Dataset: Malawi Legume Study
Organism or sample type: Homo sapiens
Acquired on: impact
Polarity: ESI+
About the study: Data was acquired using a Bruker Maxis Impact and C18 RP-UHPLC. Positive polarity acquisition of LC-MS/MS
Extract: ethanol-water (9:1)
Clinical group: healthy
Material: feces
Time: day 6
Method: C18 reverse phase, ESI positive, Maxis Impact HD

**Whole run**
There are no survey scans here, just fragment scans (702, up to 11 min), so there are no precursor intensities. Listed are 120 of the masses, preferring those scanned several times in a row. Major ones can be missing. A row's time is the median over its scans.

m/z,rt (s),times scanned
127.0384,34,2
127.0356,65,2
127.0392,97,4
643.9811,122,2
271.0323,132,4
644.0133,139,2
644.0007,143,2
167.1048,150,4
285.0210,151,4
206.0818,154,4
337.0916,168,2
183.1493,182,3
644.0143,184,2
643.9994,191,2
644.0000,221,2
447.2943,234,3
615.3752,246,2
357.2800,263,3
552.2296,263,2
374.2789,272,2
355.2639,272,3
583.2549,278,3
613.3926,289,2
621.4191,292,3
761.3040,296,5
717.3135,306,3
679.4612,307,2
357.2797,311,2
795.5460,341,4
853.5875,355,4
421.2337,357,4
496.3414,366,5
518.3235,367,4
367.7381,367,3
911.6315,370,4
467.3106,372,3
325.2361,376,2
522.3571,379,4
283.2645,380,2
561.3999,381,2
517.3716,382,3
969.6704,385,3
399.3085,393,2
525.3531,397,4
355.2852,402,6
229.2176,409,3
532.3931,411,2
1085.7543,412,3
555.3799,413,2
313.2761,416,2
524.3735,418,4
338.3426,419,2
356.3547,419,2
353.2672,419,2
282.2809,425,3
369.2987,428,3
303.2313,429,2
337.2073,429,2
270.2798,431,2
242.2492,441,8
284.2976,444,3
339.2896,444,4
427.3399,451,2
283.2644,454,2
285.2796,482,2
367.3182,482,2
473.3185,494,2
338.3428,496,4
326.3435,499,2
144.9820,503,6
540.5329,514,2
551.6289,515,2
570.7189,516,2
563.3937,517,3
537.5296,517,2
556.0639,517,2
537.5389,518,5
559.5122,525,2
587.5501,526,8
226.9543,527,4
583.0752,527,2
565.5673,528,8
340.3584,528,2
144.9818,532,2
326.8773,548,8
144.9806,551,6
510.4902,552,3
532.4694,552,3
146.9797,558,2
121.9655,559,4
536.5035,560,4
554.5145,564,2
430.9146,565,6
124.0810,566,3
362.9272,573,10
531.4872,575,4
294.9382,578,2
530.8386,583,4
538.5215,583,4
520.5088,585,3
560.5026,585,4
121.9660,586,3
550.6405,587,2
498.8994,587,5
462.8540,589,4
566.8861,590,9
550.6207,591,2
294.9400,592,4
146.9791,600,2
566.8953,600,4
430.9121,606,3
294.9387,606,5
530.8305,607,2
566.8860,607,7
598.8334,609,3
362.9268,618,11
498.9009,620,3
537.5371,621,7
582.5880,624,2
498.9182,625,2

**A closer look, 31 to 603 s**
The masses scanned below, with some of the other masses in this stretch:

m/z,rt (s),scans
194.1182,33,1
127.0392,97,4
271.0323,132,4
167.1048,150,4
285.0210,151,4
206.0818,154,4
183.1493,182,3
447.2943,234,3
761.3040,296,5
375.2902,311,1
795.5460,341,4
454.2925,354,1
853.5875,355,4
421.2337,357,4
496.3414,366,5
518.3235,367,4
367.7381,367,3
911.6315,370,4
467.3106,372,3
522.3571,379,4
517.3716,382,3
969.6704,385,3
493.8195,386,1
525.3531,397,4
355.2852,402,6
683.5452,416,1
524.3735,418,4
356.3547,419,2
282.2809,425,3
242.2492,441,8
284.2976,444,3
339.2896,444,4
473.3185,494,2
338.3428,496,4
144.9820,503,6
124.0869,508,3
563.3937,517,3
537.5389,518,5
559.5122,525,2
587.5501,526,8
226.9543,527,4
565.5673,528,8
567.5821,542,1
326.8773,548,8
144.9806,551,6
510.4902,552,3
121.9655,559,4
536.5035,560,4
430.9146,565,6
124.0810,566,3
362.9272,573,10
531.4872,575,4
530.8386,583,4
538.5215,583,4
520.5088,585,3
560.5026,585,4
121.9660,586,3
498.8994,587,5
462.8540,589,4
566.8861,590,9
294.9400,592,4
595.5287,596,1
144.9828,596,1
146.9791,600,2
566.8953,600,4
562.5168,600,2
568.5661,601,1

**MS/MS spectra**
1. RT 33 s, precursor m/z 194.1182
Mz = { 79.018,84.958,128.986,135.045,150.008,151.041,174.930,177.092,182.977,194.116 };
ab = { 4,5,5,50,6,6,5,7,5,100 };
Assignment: Composition C11H16NO2+; not identified further. (p = 0.98).
Peak formulas, by exact mass: 79.018 C5H3O+; 135.045 C8H7O2+ loss of C3H9N; 177.092 C11H13O2+ loss of NH3; 194.116 C11H16NO2+ precursor

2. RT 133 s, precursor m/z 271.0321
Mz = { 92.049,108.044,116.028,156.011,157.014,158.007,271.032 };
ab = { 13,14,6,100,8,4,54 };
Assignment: C9H10N4O2S2, seen as [M+H]+. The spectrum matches sulfamethizole, Cc1nnc(NS(=O)(=O)c2ccc(N)cc2)s1 (MSI level 2).
Peak formulas, by exact mass: 92.049 C6H6N+; 108.044 C6H6NO+; 116.028 C3H6N3S+; 156.011 C6H6NO2S+; 271.032 C9H11N4O2S2+ precursor

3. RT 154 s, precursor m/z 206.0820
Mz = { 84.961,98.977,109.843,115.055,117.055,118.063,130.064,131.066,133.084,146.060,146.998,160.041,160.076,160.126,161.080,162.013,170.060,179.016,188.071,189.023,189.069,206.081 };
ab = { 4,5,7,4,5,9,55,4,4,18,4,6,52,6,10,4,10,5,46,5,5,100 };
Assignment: [M+H]+ of C11H11NO3. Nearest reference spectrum Indolelactic acid, O=C(O)C(O)Cc1c[nH]c2ccccc12; the fit is partial, so an isomer is as likely.
Peak formulas, by exact mass: 115.055 C9H7+ loss of C2H5NO3; 117.055 C5H9O3+ loss of C6H3N; 130.064 C9H8N+ loss of C2H4O3; 146.060 C9H8NO+ loss of C2H4O2; 160.076 C10H10NO+ loss of CH2O2; 170.060 C11H8NO+ loss of 2 H2O; 188.071 C11H10NO2+ loss of H2O; 206.081 C11H12NO3+ precursor

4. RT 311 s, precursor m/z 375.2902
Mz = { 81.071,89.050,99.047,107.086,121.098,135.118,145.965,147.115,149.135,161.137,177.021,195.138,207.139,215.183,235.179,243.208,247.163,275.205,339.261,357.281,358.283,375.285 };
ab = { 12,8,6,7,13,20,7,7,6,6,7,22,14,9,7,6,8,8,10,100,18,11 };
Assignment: Composition C24H39O3+; not identified further. (p = 1.00).
Peak formulas, by exact mass: 81.071 C6H9+; 107.086 C8H11+; 135.118 C10H15+; 195.138 C12H19O2+; 207.139 C13H19O2+; 357.281 C24H37O2+ loss of H2O

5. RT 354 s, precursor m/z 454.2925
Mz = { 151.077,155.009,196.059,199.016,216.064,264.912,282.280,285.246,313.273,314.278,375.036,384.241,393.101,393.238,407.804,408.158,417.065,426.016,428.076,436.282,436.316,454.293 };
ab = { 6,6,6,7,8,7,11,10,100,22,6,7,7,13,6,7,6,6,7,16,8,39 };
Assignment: [M+H]+ of LPE 16:0, C21H44NO7P (rule-based lipid annotation). Branching and the place of the chain on the backbone are not determined.
Peak formulas, by exact mass: 199.016 C8H8O4P+; 282.280 C18H36NO+; 313.273 C19H37O3+; 393.238 C19H38O6P+ loss of C2H7NO; 436.282 C21H43NO6P+ loss of H2O; 454.293 C21H45NO7P+ precursor

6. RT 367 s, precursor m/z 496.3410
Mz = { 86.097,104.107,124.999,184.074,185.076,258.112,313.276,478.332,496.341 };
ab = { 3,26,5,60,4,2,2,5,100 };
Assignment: [M+H]+ of LPC 16:0, C24H50NO7P (rule-based lipid annotation). The spectrum gives chain length, not branching or attachment site.
Peak formulas, by exact mass: 86.097 C5H12N+; 104.107 C5H14NO+; 124.999 C2H6O4P+; 184.074 C5H15NO4P+; 478.332 C24H49NO6P+ loss of H2O; 496.341 C24H51NO7P+ precursor

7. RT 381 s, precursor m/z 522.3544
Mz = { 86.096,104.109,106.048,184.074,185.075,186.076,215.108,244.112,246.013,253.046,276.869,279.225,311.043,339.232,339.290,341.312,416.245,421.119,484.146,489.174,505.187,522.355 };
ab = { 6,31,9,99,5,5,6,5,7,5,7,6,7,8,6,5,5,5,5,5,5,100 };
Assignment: Composition C26H53NO7P+; not identified further. (p = 0.99).
Peak formulas, by exact mass: 86.096 C5H12N+; 186.076 C8H12NO4+; 215.108 C14H15O2+; 253.046 C8H14O7P+; 339.290 C21H39O3+; 522.355 C26H53NO7P+ precursor

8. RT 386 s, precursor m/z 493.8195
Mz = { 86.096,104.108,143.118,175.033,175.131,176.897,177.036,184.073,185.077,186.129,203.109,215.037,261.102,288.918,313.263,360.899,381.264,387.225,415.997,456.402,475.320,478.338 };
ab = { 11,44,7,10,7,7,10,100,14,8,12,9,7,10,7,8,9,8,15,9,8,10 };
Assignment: Small ions: 104.108 C5H14NO+, 86.096 C5H12N+. Often a marker: 104.108 (choline); isomers are possible.

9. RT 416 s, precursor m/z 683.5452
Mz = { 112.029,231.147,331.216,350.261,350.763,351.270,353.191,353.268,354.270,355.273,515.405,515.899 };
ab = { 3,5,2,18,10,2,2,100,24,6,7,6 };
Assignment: Composition C38H76NaO8+; not identified further. (p = 0.99)

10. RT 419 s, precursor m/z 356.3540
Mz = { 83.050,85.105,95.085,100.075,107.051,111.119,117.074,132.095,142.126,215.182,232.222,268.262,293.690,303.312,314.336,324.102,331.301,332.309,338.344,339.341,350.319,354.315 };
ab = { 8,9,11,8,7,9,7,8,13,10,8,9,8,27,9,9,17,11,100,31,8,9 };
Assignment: Composition C22H46NO2+; not identified further. (p = 0.95).
Peak formulas, by exact mass: 83.050 C5H7O+; 95.085 C7H11+; 100.075 C5H10NO+; 268.262 C17H34NO+ loss of C5H12O; 338.344 C22H44NO+ loss of H2O

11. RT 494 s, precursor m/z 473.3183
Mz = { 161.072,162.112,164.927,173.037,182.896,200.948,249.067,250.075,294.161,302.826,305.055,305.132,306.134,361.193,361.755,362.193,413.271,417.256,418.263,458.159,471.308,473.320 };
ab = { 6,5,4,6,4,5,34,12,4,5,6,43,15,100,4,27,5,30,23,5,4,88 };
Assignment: C29H46O3P+; most likely C29H45O3P as [M+H]+. No structure assigned. (p = 0.90). Class: Benzene and substituted derivatives.
Peak formulas, by exact mass: 173.037 C7H10O3P+; 249.067 C13H14O3P+; 305.132 C17H22O3P+; 361.193 C21H30O3P+; 417.256 C25H38O3P+ loss of C4H8; 473.320 C29H46O3P+ precursor
Ranked candidates for C29H45O3P [M+H]+: 0.25 CC(C)(C)c1ccc(OP(C)(=O)Oc2ccc(C(C)(C)C)cc2C(C)(C)C)c(C(C)(C)C)c1; 0.14 bis(2,4-ditert-butylphenyl) methyl phosphite, COP(Oc1ccc(C(C)(C)C)cc1C(C)(C)C)Oc1ccc(C(C)(C)C)cc1C(C)(C)C; 0.11 Cc1cc(C(C)(C)C)c(OP(O)Oc2ccc(C(C)(C)C)cc2C(C)(C)C)c(C(C)(C)C)c1; 0.50 not listed

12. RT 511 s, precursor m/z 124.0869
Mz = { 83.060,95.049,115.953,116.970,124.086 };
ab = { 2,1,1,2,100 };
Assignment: Composition C6H10N3+; not identified further. (p = 0.98).
Peak formulas, by exact mass: 83.060 C4H7N2+ loss of C2H3N; 124.086 C6H10N3+ precursor

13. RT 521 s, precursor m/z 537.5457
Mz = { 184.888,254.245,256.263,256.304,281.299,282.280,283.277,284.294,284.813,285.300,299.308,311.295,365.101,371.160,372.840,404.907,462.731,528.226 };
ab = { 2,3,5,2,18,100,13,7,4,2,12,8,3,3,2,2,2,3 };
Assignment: Tentative formulas, best first: C33H69N4O+ 0.10.

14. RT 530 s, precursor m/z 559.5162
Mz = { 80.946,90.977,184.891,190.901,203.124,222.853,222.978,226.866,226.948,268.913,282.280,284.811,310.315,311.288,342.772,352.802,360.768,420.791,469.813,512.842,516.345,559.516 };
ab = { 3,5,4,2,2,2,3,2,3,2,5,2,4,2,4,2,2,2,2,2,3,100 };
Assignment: Best ion formula, uncertain: C34H68N2NaO2+. This ion alone may not settle the call.

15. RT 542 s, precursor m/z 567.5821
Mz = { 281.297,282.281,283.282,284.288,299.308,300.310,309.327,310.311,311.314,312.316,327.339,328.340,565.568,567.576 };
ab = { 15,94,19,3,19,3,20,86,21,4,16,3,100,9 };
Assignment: Tentative formulas, best first: C36H75N2O2+ 0.89. If right, neutral C36H74N2O2, [M+H]+. If C36H75N2O2+: assigned ions: 327.339 C20H43N2O+, 310.311 C20H40NO+, 309.327 C20H41N2+, 299.308 C18H39N2O+, 282.281 C18H36NO+, 281.297 C18H37N2+.

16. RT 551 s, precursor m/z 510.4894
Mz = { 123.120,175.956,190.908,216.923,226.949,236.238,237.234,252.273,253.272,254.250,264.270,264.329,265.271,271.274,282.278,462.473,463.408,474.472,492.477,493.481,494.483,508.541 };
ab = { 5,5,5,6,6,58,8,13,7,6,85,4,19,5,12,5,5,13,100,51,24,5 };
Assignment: Level 3: Cer 32:1;O2 | C32H63NO3 | [M+H]+.
Peak formulas, by exact mass: 236.238 C16H30N+; 254.250 C16H32NO+; 264.270 C18H34N+; 282.278 C18H36NO+; 492.477 C32H62NO2+ loss of H2O

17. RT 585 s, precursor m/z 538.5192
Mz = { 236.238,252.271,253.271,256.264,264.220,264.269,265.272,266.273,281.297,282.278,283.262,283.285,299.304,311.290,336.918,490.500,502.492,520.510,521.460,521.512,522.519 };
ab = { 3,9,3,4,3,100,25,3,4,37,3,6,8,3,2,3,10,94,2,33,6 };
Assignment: Cer 18:1;O2/16:0, C34H67NO3, [M+H]+; ceramide by its class-specific fragments. Double-bond positions are not determined.
Peak formulas, by exact mass: 252.271 C17H34N+; 256.264 C16H34NO+; 264.269 C18H34N+; 282.278 C18H36NO+; 520.510 C34H66NO2+ loss of H2O

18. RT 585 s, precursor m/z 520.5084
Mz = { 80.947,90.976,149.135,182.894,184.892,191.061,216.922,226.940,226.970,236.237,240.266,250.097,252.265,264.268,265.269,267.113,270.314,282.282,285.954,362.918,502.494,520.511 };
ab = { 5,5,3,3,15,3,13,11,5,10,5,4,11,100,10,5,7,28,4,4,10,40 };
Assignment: Comes out with scan 17, and together they fit one molecule, C34H67NO3, as [M+H]+ there and [M+H-H2O]+ here. So this ion is probably C34H66NO2+.
Peak formulas, by exact mass: 236.237 C16H30N+; 264.268 C18H34N+; 270.314 C18H40N+; 520.511 C34H66NO2+ precursor

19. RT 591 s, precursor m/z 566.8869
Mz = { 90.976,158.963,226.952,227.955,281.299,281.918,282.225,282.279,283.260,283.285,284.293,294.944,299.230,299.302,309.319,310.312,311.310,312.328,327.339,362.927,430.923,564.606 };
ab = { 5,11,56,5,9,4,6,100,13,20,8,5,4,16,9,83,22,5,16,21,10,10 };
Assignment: Likely salt cluster ion. A better scan would help confirm this. (p = 0.75)

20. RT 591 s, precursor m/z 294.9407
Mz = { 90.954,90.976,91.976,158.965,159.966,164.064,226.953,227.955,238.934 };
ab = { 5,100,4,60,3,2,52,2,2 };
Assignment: Likely salt cluster ion. (p = 0.97)

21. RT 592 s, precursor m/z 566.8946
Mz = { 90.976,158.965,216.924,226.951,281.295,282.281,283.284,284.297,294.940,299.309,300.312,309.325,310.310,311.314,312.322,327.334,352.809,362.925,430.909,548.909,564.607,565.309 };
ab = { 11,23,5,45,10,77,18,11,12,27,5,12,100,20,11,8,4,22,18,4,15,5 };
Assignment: Likely inorganic or metal-containing ion. A better scan would help confirm this. (p = 0.70)

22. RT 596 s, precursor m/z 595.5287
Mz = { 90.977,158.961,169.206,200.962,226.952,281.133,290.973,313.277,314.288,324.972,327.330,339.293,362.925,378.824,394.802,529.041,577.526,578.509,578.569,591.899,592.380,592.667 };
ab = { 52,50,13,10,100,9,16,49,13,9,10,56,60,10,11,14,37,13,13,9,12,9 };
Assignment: Best ion formula, uncertain: C37H71O5+. Much of the strong signal is not assigned to this ion.

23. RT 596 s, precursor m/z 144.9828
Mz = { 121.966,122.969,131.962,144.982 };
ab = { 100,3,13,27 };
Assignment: Likely inorganic or metal-containing ion. (p = 0.80)

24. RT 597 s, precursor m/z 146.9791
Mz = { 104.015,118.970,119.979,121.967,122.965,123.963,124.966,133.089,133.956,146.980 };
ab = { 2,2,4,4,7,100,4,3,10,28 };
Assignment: Likely inorganic or metal-containing ion. (p = 0.80)

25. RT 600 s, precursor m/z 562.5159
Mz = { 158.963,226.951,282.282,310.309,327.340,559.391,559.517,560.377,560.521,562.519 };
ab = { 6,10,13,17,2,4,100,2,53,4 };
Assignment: Composition C36H68NO3+; not identified further. A better scan would help confirm this. Much of the strong signal is not assigned to this ion.

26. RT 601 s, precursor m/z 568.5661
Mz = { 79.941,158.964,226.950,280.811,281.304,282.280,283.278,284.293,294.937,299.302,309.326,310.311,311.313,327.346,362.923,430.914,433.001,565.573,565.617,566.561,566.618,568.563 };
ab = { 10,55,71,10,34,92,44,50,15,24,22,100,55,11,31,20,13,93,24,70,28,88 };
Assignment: Best ion formula, uncertain: C36H74NO3+. Much of the strong signal is not assigned to this ion.

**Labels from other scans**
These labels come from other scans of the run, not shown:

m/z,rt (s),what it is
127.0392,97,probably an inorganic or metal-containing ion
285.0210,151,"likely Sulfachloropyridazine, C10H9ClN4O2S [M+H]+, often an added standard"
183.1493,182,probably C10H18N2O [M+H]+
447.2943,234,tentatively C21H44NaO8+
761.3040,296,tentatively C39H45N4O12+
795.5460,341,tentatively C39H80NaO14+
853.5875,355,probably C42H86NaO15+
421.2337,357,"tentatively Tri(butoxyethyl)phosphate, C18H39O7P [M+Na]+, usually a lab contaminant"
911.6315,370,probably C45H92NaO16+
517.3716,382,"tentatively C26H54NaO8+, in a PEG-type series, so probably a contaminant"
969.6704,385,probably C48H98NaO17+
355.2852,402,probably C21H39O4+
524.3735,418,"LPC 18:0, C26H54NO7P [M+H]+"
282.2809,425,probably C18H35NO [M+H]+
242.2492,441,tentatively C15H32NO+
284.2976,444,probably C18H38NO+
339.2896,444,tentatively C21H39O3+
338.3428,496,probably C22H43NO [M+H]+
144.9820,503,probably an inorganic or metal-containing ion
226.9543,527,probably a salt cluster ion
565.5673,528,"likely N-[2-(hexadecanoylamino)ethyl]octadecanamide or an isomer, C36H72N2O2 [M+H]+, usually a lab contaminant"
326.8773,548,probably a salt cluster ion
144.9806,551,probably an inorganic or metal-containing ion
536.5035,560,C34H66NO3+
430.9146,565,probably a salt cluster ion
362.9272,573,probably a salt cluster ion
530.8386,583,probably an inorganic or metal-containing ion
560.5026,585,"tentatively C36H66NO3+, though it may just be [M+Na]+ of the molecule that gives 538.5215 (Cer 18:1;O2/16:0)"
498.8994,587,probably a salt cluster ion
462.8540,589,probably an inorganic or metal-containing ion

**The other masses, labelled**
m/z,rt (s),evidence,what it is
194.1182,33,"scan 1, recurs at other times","C11H16NO2+ (perhaps background, or a peak's tail)"
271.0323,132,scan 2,"putatively sulfamethizole, C9H10N4O2S2 [M+H]+, often an added standard"
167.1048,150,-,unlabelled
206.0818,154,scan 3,"tentatively Indolelactic acid or an isomer, C11H11NO3 [M+H]+"
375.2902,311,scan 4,C24H39O3+
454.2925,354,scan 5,"LPE 16:0, C21H44NO7P [M+H]+"
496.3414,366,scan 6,"LPC 16:0, C24H50NO7P [M+H]+"
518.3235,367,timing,probably [M+Na]+ of the molecule that gives 496.3414 (LPC 16:0)
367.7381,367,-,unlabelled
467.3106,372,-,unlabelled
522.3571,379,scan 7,C26H53NO7P+
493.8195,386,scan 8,unlabelled
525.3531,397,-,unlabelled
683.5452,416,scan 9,C38H76NaO8+
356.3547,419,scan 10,C22H46NO2+
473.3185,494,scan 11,probably C29H45O3P [M+H]+
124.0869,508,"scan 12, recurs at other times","C6H10N3+ (perhaps background, or a peak's tail)"
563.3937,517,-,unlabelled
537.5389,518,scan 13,unlabelled
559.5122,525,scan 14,tentatively C34H68N2NaO2+
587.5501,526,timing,"probably [M+Na]+ of the molecule that gives 565.5673 (likely N-[2-(hexadecanoylamino)ethyl]octadecanamide or an isomer), usually a lab contaminant"
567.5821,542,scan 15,unlabelled
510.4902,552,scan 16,"Cer 32:1;O2, C32H63NO3 [M+H]+"
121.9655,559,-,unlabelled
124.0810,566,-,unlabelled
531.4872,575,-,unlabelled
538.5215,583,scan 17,"Cer 18:1;O2/16:0, C34H67NO3 [M+H]+"
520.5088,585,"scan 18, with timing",probably [M+H-H2O]+ of the molecule that gives 538.5215 (Cer 18:1;O2/16:0)
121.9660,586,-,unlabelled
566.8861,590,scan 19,probably a salt cluster ion
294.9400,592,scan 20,probably a salt cluster ion
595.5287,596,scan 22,tentatively C37H71O5+ (the spectrum may be mixed)
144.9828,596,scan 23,probably an inorganic or metal-containing ion
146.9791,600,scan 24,probably an inorganic or metal-containing ion
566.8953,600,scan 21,probably an inorganic or metal-containing ion
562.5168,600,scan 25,probably C36H68NO3+ (the spectrum may be mixed)
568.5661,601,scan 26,tentatively C36H74NO3+ (the spectrum may be mixed)

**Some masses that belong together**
- At 366 s, 2 masses probably come from one molecule, LPC 16:0 (C24H50NO7P): 496.3414 [M+H]+ and 518.3235 [M+Na]+.
- At 528 s, 2 masses probably come from one molecule, likely N-[2-(hexadecanoylamino)ethyl]octadecanamide or an isomer (C36H72N2O2), usually a lab contaminant: 565.5673 [M+H]+ and 587.5501 [M+Na]+.
- At 583 s, 2 masses probably come from one molecule, Cer 18:1;O2/16:0 (C34H67NO3): 538.5215 [M+H]+ and 520.5088 [M+H-H2O]+.